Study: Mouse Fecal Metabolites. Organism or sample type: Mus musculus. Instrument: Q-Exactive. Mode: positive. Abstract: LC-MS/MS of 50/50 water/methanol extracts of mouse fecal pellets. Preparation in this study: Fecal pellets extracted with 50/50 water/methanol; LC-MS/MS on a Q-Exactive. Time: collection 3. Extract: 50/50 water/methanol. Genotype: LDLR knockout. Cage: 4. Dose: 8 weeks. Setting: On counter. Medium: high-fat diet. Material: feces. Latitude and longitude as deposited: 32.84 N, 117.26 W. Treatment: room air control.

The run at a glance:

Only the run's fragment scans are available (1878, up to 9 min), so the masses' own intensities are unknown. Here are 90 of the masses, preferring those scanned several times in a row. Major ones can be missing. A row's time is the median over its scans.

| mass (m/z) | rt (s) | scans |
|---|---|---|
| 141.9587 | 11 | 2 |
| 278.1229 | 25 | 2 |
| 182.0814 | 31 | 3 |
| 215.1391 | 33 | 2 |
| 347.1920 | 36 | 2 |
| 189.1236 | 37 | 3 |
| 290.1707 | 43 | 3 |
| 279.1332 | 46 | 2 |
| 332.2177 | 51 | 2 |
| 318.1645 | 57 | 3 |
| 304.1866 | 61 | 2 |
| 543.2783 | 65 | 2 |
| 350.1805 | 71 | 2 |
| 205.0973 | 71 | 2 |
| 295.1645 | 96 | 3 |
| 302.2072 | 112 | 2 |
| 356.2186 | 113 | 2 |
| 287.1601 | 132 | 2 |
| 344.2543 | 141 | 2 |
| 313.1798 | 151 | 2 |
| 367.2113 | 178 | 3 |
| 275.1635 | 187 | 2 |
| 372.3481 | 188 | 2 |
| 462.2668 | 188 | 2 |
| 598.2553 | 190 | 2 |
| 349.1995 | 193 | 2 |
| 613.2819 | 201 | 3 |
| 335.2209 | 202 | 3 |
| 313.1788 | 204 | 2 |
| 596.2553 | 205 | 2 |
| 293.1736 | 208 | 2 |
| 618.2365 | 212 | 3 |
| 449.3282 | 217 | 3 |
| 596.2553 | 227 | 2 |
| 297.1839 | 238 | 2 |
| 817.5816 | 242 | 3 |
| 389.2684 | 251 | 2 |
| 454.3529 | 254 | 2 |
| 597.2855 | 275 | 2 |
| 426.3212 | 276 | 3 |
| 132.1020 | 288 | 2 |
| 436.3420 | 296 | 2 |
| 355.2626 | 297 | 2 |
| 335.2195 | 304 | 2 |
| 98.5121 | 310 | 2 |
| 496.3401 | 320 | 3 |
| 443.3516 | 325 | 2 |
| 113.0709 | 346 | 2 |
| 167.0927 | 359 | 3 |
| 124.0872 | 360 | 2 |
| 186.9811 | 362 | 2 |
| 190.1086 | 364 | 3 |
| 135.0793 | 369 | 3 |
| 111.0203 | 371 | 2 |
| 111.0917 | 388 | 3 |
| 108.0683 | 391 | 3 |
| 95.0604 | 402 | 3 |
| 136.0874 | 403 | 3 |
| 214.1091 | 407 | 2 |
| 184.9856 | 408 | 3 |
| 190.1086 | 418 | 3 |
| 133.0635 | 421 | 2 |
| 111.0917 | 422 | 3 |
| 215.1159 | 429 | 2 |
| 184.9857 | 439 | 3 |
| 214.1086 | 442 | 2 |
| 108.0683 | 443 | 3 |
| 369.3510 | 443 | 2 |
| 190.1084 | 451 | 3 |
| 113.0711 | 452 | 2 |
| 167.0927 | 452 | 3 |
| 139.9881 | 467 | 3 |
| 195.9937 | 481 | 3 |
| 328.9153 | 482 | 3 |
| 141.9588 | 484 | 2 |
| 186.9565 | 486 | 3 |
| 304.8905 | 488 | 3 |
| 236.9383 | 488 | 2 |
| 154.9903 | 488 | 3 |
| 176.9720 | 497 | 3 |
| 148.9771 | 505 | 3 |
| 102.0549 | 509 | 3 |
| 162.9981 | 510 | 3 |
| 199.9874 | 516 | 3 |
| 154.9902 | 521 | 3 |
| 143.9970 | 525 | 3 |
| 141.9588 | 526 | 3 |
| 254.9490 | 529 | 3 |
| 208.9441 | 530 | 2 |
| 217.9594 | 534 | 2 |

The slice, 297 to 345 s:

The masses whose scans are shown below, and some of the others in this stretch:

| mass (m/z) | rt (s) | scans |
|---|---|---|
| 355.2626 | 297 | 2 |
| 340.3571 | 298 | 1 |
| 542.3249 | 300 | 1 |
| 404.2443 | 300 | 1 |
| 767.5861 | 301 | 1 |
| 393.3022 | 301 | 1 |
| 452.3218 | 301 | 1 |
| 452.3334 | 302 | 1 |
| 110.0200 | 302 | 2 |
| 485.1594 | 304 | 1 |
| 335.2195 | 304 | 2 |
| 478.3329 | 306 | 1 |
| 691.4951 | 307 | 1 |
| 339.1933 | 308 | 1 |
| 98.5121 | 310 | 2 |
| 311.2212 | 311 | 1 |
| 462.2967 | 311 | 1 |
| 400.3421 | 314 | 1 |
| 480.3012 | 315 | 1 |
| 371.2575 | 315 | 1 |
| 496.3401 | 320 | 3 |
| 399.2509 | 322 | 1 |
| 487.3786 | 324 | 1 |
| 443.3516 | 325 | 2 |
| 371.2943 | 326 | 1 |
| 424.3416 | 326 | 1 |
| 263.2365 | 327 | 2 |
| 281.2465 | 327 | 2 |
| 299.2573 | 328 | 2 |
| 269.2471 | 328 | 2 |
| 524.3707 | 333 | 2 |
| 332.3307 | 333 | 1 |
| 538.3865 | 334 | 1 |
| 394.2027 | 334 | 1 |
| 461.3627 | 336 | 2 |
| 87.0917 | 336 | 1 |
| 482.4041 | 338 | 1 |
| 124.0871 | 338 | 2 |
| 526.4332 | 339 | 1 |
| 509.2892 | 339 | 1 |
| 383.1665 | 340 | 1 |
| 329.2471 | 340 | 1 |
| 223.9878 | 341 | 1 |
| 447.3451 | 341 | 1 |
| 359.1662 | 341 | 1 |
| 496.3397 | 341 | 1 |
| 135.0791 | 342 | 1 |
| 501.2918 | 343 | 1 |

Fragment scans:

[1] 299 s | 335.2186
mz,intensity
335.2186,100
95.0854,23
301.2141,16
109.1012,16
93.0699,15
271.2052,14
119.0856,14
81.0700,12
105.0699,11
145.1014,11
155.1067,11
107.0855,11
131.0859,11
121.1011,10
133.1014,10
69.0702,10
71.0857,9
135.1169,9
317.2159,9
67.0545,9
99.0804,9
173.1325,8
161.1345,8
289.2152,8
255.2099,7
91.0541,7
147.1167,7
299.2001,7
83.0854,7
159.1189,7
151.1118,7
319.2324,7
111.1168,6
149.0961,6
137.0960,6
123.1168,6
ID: A weak lead: FA 18:2;O2, C18H32O4, [M+Na]+. Estimated probability 0.59.
Annotated peaks: m/z 67.0545 C5H7+; m/z 69.0702 C5H9+; m/z 71.0857 C5H11+; m/z 81.0700 C6H9+; m/z 83.0854 C6H11+; m/z 91.0541 C7H7+; m/z 93.0699 C7H9+; m/z 95.0854 C7H11+; m/z 99.0804 C6H11O+; m/z 105.0699 C8H9+; m/z 107.0855 C8H11+; m/z 109.1012 C8H13+; m/z 111.1168 C8H15+; m/z 119.0856 C9H11+; m/z 121.1011 C9H13+; m/z 123.1168 C9H15+; m/z 131.0859 C10H11+; m/z 133.1014 C10H13+; m/z 135.1169 C10H15+; m/z 137.0960 C9H13O+; m/z 145.1014 C11H13+; m/z 147.1167 C11H15+; m/z 149.0961 C10H13O+; m/z 151.1118 C10H15O+; m/z 155.1067 C9H15O2+; m/z 173.1325 C13H17+; m/z 271.2052 C17H28NaO+ (CH2O2 + H2O lost); m/z 289.2152 C17H30NaO2+ (CH2O2 lost); m/z 335.2186 C18H32NaO4+ precursor

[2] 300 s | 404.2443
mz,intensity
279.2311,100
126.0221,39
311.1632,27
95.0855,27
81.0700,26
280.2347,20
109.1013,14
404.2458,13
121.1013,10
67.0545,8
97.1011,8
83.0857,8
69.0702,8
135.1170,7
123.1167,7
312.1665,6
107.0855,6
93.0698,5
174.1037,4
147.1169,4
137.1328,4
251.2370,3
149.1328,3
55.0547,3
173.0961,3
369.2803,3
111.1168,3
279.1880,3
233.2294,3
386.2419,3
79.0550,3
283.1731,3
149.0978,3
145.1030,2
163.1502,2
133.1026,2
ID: Tentative composition C20H38NO5S+. Estimated probability 0.68.
Annotated peaks: m/z 67.0545 C5H7+; m/z 69.0702 C5H9+; m/z 81.0700 C6H9+; m/z 83.0857 C6H11+; m/z 93.0698 C7H9+; m/z 95.0855 C7H11+; m/z 97.1011 C7H13+; m/z 107.0855 C8H11+; m/z 109.1013 C8H13+; m/z 121.1013 C9H13+; m/z 123.1167 C9H15+; m/z 126.0221 C2H8NO3S+; m/z 135.1170 C10H15+; m/z 147.1169 C11H15+; m/z 279.2311 C18H31O2+; m/z 404.2458 C20H38NO5S+ precursor

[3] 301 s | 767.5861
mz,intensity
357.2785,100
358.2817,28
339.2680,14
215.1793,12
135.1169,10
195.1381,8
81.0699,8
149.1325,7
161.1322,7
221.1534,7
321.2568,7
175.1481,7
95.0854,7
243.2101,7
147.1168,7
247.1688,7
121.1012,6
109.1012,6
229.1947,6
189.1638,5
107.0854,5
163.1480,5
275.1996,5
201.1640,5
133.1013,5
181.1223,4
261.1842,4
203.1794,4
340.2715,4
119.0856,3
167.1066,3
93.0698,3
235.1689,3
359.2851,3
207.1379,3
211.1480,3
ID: Tentative composition C48H79O7+. This ion alone may not settle the call. Estimated probability 0.80.
Annotated peaks: m/z 81.0699 C6H9+; m/z 95.0854 C7H11+; m/z 107.0854 C8H11+; m/z 109.1012 C8H13+; m/z 121.1012 C9H13+; m/z 133.1013 C10H13+; m/z 135.1169 C10H15+; m/z 147.1168 C11H15+; m/z 149.1325 C11H17+; m/z 161.1322 C12H17+; m/z 163.1480 C12H19+; m/z 175.1481 C13H19+; m/z 181.1223 C11H17O2+; m/z 189.1638 C14H21+; m/z 195.1381 C12H19O2+; m/z 201.1640 C15H21+; m/z 203.1794 C15H23+; m/z 215.1793 C16H23+; m/z 221.1534 C14H21O2+; m/z 229.1947 C17H25+; m/z 243.2101 C18H27+; m/z 247.1688 C16H23O2+; m/z 261.1842 C17H25O2+; m/z 275.1996 C18H27O2+; m/z 321.2568 C24H33+; m/z 339.2680 C24H35O+; m/z 357.2785 C24H37O2+

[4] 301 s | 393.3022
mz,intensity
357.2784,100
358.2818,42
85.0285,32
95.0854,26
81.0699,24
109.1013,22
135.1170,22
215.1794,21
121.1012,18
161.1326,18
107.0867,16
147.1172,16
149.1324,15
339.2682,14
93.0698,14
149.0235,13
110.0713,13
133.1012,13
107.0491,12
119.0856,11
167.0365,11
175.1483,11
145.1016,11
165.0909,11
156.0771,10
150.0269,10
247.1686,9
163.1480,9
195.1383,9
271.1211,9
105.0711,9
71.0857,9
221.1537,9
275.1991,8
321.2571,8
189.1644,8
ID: C24H41O4+; most likely C24H40O4 as [M+H]+. No structure assigned. Estimated probability 0.92. Likely class: Steroids and steroid derivatives.
Annotated peaks: m/z 71.0857 C5H11+; m/z 81.0699 C6H9+; m/z 85.0285 C4H5O2+; m/z 93.0698 C7H9+; m/z 95.0854 C7H11+; m/z 105.0711 C8H9+; m/z 107.0491 C7H7O+; m/z 107.0867 C8H11+; m/z 109.1013 C8H13+; m/z 119.0856 C9H11+; m/z 121.1012 C9H13+; m/z 133.1012 C10H13+; m/z 135.1170 C10H15+; m/z 145.1016 C11H13+; m/z 147.1172 C11H15+; m/z 149.0235 C8H5O3+; m/z 149.1324 C11H17+; m/z 161.1326 C12H17+; m/z 163.1480 C12H19+; m/z 165.0909 C10H13O2+; m/z 175.1483 C13H19+; m/z 189.1644 C14H21+; m/z 195.1383 C12H19O2+; m/z 215.1794 C16H23+; m/z 221.1537 C14H21O2+; m/z 247.1686 C16H23O2+; m/z 275.1991 C18H27O2+; m/z 321.2571 C24H33+; m/z 339.2682 C24H35O+ (3 H2O lost); m/z 357.2784 C24H37O2+ (2 H2O lost)
Possible structures (probability): Hyodeoxycholic acid, CC(CCC(=O)O)C1CCC2C3CC(O)C4CC(O)CCC4(C)C3CCC12C as [M+H]+ 7%; 1beta,3alpha-Dihydroxy-5beta-cholan-24-oic Acid, CC(CCC(=O)O)C1CCC2C3CCC4CC(O)CC(O)C4(C)C3CCC12C as [M+H]+ 6%; Deoxycholic acid, CC(CCC(=O)O)C1CCC2C3CCC4CC(O)CCC4(C)C3CC(O)C12C as [M+H]+ 6%; CC(CCC(=O)O)C1CCC(C)C2C(O)CC3CC(O)CCC3(C)C2CC(O)C1 as [M+H-H2O]+ 6%; CC(CCC(=O)O)C1CCC2C3CCC4CC(O)CCC4(C)C3C(O)CC12C as [M+H]+ 5%; other 70%

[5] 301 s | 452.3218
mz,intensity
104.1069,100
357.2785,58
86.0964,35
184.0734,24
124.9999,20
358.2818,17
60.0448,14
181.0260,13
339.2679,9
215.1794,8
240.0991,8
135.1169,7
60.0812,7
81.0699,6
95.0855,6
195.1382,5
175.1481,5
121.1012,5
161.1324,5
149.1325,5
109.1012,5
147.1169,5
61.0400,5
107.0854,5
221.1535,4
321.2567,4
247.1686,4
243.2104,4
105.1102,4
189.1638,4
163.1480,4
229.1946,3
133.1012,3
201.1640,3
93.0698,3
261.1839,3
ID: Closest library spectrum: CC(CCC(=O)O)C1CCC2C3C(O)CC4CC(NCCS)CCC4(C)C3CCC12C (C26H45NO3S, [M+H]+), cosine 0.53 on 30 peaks; too weak to name it. No confident formula. By mass alone: 161.1324 C12H17+, 149.1325 C11H17+, 135.1169 C10H15+, 121.1012 C9H13+, 109.1012 C8H13+, 104.1069 C5H14NO+, 95.0855 C7H11+, 86.0964 C5H12N+, 81.0699 C6H9+, 60.0812 C3H10N+, 60.0448 C2H6NO+. Possible markers: 104.1069 (choline).

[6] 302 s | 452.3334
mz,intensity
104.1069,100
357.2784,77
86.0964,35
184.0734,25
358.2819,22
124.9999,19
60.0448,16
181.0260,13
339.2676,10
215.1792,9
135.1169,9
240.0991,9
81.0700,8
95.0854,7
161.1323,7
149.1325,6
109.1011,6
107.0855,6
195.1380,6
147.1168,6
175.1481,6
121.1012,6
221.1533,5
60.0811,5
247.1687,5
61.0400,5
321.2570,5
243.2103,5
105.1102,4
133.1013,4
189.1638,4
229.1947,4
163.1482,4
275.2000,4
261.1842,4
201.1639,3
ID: Tentative composition C26H46NO5+. This scan alone may not settle the call. Estimated probability 0.82.
Annotated peaks: m/z 81.0700 C6H9+; m/z 95.0854 C7H11+; m/z 107.0855 C8H11+; m/z 109.1011 C8H13+; m/z 121.1012 C9H13+; m/z 133.1013 C10H13+; m/z 135.1169 C10H15+; m/z 147.1168 C11H15+; m/z 149.1325 C11H17+; m/z 161.1323 C12H17+; m/z 175.1481 C13H19+; m/z 189.1638 C14H21+; m/z 195.1380 C12H19O2+; m/z 215.1792 C16H23+; m/z 221.1533 C14H21O2+; m/z 243.2103 C18H27+; m/z 247.1687 C16H23O2+; m/z 321.2570 C24H33+; m/z 339.2676 C24H35O+; m/z 357.2784 C24H37O2+

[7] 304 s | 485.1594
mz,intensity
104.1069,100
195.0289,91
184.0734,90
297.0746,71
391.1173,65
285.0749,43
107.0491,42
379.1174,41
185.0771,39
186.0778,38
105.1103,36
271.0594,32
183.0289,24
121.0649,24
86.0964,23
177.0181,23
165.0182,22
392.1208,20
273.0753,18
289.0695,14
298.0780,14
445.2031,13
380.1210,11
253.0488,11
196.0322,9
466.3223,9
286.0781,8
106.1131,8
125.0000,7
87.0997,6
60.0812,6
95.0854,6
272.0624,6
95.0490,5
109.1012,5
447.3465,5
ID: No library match. No confident formula. By mass alone: 109.1012 C8H13+, 104.1069 C5H14NO+, 95.0854 C7H11+, 86.0964 C5H12N+, 60.0812 C3H10N+. Possible markers: 104.1069 (choline).

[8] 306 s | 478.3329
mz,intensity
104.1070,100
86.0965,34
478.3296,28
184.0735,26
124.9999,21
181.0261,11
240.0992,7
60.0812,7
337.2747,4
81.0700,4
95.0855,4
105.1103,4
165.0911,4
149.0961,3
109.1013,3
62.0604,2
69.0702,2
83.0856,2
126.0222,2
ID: Tentative composition C24H49NO6P+. This ion alone may not settle the call. Estimated probability 0.53.
Annotated peaks: m/z 60.0812 C3H10N+; m/z 86.0965 C5H12N+; m/z 104.1070 C5H14NO+; m/z 124.9999 C2H6O4P+; m/z 181.0261 C5H10O5P+; m/z 184.0735 C5H15NO4P+; m/z 240.0992 C8H19NO5P+; m/z 337.2747 C21H37O3+; m/z 478.3296 C24H49NO6P+ precursor

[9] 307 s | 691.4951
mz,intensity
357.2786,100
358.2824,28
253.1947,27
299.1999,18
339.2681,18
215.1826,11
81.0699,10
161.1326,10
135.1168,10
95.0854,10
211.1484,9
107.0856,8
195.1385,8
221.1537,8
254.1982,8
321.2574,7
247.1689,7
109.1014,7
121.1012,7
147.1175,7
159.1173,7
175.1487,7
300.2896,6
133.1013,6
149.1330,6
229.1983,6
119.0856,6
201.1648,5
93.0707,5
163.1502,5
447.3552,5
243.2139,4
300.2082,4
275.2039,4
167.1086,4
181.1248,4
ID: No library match. No confident formula. By mass alone: 161.1326 C12H17+, 159.1173 C12H15+, 149.1330 C11H17+, 147.1175 C11H15+, 135.1168 C10H15+, 133.1013 C10H13+, 121.1012 C9H13+, 119.0856 C9H11+, 109.1014 C8H13+, 107.0856 C8H11+, 95.0854 C7H11+, 81.0699 C6H9+.

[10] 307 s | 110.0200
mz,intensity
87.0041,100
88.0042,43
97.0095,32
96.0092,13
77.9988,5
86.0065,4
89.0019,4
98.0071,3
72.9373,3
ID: Likely inorganic or metal-containing ion. This scan alone may not settle the call. Estimated probability 0.89.

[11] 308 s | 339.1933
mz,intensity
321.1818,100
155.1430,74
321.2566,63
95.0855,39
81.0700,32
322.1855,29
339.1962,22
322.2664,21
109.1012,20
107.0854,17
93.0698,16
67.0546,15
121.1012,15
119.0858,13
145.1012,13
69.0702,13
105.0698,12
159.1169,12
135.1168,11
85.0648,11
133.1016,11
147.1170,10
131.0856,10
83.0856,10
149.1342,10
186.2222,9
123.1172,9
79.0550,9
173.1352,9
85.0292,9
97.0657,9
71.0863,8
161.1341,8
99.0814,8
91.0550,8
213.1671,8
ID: Tentatively CC(C)(O)c1ccc2c(c1)CCC1C(C)(C(=O)O)CCCC21C (C20H28O3, [M+Na]+). Estimated probability 0.52.
Annotated peaks: m/z 67.0546 C5H7+; m/z 69.0702 C5H9+; m/z 71.0863 C5H11+; m/z 79.0550 C6H7+; m/z 81.0700 C6H9+; m/z 83.0856 C6H11+; m/z 85.0292 C4H5O2+; m/z 85.0648 C5H9O+; m/z 91.0550 C7H7+; m/z 93.0698 C7H9+; m/z 95.0855 C7H11+; m/z 97.0657 C6H9O+; m/z 99.0814 C6H11O+; m/z 105.0698 C8H9+; m/z 107.0854 C8H11+; m/z 109.1012 C8H13+; m/z 119.0858 C9H11+; m/z 121.1012 C9H13+; m/z 123.1172 C9H15+; m/z 131.0856 C10H11+; m/z 133.1016 C10H13+; m/z 135.1168 C10H15+; m/z 145.1012 C11H13+; m/z 147.1170 C11H15+; m/z 155.1430 C10H19O+; m/z 159.1169 C12H15+; m/z 321.1818 C20H26NaO2+ (H2O lost); m/z 339.1962 C20H28NaO3+ precursor
Possible structures for C20H28O3 [M+Na]+ (probability): CC(C)(O)c1ccc2c(c1)CCC1C(C)(C(=O)O)CCCC21C 52%; CC(C)c1ccc2c(c1)C(O)CC1C(C)(C(=O)O)CCCC21C 10%; CC(C)c1ccc2c(c1)CCC1C(C)(C(=O)O)CC(O)CC21C 3%; other 35%

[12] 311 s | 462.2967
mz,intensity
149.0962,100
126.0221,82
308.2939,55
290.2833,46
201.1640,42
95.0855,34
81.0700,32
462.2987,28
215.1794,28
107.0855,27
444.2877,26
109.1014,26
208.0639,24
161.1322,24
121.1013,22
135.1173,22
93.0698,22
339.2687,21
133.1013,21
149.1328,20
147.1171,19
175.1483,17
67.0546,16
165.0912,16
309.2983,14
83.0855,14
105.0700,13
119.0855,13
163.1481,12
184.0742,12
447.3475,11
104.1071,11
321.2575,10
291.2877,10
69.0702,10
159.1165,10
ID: Tentative composition C23H45NO6P+. This ion alone may not settle the call. Estimated probability 0.75.
Annotated peaks: m/z 67.0546 C5H7+; m/z 69.0702 C5H9+; m/z 81.0700 C6H9+; m/z 83.0855 C6H11+; m/z 93.0698 C7H9+; m/z 95.0855 C7H11+; m/z 104.1071 C5H14NO+; m/z 105.0700 C8H9+; m/z 107.0855 C8H11+; m/z 109.1014 C8H13+; m/z 119.0855 C9H11+; m/z 121.1013 C9H13+; m/z 133.1013 C10H13+; m/z 135.1173 C10H15+; m/z 147.1171 C11H15+; m/z 149.0962 C10H13O+; m/z 149.1328 C11H17+; m/z 159.1165 C12H15+; m/z 161.1322 C12H17+; m/z 163.1481 C12H19+; m/z 165.0912 C10H13O2+; m/z 175.1483 C13H19+; m/z 184.0742 C5H15NO4P+; m/z 201.1640 C15H21+; m/z 215.1794 C16H23+; m/z 290.2833 C20H36N+; m/z 308.2939 C20H38NO+; m/z 444.2877 C23H43NO5P+ (H2O lost); m/z 462.2987 C23H45NO6P+ precursor

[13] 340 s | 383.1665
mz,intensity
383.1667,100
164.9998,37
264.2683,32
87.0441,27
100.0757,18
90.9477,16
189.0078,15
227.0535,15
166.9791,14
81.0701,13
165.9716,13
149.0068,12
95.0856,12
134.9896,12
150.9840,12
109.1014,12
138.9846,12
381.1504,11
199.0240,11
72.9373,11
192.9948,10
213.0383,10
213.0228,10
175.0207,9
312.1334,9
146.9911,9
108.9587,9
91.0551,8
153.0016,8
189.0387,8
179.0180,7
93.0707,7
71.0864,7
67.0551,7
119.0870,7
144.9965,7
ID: Reads as iron adduct ion (FeC14H35N2O4S+). Estimated probability 0.77.

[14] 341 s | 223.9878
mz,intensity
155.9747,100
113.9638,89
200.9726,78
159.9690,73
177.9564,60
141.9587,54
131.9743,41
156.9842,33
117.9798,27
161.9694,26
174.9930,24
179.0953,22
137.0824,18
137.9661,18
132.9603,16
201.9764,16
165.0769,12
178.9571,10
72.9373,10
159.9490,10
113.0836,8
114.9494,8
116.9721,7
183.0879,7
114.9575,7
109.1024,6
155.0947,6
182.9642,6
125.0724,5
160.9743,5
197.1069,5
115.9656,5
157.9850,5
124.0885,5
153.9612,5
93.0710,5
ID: Likely inorganic or metal-containing ion. Estimated probability 0.80.

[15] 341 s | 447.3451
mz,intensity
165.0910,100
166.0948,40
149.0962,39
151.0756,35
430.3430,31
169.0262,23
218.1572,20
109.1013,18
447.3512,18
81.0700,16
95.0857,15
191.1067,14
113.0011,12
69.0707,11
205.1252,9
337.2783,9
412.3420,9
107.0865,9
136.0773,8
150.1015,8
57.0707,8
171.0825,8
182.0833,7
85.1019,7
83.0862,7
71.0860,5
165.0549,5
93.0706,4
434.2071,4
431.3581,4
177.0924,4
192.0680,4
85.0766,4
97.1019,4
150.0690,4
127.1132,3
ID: Tentative composition C28H47O4+. This scan alone may not settle the call. Estimated probability 0.72.
Annotated peaks: m/z 57.0707 C4H9+; m/z 69.0707 C5H9+; m/z 71.0860 C5H11+; m/z 81.0700 C6H9+; m/z 83.0862 C6H11+; m/z 85.1019 C6H13+; m/z 93.0706 C7H9+; m/z 95.0857 C7H11+; m/z 107.0865 C8H11+; m/z 109.1013 C8H13+; m/z 149.0962 C10H13O+; m/z 151.0756 C9H11O2+; m/z 165.0549 C9H9O3+; m/z 165.0910 C10H13O2+; m/z 177.0924 C11H13O2+; m/z 191.1067 C12H15O2+; m/z 430.3430 C28H46O3+•; m/z 447.3512 C28H47O4+ precursor

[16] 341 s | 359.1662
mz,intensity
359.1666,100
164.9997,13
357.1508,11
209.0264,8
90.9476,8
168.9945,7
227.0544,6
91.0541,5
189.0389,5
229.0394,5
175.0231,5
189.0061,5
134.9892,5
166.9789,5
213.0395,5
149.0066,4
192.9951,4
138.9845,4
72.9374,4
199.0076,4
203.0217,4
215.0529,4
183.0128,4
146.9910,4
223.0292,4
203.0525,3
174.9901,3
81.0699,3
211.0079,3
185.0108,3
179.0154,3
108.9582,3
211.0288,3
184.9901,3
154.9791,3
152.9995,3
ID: Reads as iron adduct ion (FeC17H34NOCl+). Estimated probability 0.74.

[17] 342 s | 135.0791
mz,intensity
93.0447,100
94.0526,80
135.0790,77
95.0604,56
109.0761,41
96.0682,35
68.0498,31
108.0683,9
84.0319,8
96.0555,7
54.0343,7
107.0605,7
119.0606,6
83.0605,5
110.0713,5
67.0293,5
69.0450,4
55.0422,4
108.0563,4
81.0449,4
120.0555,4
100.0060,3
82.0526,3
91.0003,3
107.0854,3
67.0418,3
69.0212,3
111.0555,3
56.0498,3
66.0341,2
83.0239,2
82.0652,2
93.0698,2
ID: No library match. No confident formula. By mass alone: 95.0604 C5H7N2+, 93.0447 C5H5N2+, 68.0498 C4H6N+.

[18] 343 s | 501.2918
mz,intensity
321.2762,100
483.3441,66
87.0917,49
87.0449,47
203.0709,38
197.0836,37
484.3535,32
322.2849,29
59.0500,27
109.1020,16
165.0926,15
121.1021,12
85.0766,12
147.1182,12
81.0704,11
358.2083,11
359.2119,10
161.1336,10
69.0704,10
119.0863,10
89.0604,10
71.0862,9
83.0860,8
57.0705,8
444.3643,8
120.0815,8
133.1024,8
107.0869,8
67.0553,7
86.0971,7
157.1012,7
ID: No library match. No confident formula. By mass alone: 161.1336 C12H17+, 157.1012 C12H13+, 133.1024 C10H13+, 121.1021 C9H13+, 120.0815 C8H10N+, 119.0863 C9H11+, 109.1020 C8H13+, 89.0604 C4H9O2+, 87.0917 C4H11N2+, 87.0449 C4H7O2+, 86.0971 C5H12N+, 85.0766 C4H9N2+, 83.0860 C6H11+, 81.0704 C6H9+, 71.0862 C5H11+, 69.0704 C5H9+, 67.0553 C5H7+, 59.0500 C3H7O+, 57.0705 C4H9+.

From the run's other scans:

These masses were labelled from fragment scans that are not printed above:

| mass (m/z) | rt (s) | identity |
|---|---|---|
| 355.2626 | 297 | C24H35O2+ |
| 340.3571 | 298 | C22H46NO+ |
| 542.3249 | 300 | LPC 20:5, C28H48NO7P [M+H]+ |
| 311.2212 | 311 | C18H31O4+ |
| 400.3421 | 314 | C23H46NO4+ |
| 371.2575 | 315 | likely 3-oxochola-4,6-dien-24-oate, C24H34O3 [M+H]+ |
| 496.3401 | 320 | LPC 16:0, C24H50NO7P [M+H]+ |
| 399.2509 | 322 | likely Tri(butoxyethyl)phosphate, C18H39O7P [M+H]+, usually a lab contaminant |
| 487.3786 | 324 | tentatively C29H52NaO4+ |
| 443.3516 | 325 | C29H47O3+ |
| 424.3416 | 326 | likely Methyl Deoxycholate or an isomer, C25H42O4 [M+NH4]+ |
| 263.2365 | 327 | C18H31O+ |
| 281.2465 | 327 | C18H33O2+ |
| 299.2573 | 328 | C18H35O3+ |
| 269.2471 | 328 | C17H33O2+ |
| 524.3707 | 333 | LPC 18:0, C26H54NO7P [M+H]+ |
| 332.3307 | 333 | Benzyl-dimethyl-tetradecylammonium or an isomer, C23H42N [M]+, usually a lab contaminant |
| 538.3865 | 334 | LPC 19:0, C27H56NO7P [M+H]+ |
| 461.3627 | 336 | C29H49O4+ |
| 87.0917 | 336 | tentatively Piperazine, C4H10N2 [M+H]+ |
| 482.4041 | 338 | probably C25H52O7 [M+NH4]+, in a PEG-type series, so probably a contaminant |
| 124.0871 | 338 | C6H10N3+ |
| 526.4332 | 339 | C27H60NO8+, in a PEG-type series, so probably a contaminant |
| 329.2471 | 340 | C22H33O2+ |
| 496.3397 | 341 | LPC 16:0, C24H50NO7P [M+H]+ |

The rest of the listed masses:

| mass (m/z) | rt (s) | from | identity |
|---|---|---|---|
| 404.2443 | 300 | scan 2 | tentatively C20H38NO5S+ |
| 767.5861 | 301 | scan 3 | tentatively C48H79O7+ |
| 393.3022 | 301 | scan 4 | probably C24H40O4 [M+H]+ |
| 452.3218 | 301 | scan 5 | unassigned |
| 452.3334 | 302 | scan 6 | tentatively C26H46NO5+ |
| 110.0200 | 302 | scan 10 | probably an inorganic or metal-containing ion |
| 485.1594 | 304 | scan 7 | unassigned |
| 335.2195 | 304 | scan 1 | tentatively FA 18:2;O2, C18H32O4 [M+Na]+ |
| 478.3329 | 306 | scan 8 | tentatively C24H49NO6P+ |
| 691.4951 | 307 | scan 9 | unassigned |
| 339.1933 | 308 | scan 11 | tentatively CC(C)(O)c1ccc2c(c1)CCC1C(C)(C(=O)O)CCCC21C, C20H28O3 [M+Na]+ |
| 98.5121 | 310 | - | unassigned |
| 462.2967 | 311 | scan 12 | tentatively C23H45NO6P+ |
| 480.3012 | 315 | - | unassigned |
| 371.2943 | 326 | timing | probably [M+H-2H2O]+ of the molecule that gives 424.3416 (likely Methyl Deoxycholate or an isomer) |
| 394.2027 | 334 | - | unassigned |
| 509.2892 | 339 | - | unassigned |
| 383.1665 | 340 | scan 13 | probably an iron adduct ion |
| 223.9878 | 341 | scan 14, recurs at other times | probably an inorganic or metal-containing ion (perhaps background, or a peak's tail) |
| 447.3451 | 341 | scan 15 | tentatively C28H47O4+ |
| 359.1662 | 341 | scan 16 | probably an iron adduct ion |
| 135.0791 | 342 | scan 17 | unassigned |
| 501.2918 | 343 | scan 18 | unassigned |

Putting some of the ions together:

- At 326 s, 2 masses probably come from one molecule, likely Methyl Deoxycholate or an isomer (C25H42O4): 424.3416 [M+NH4]+ and 371.2943 [M+H-2H2O]+.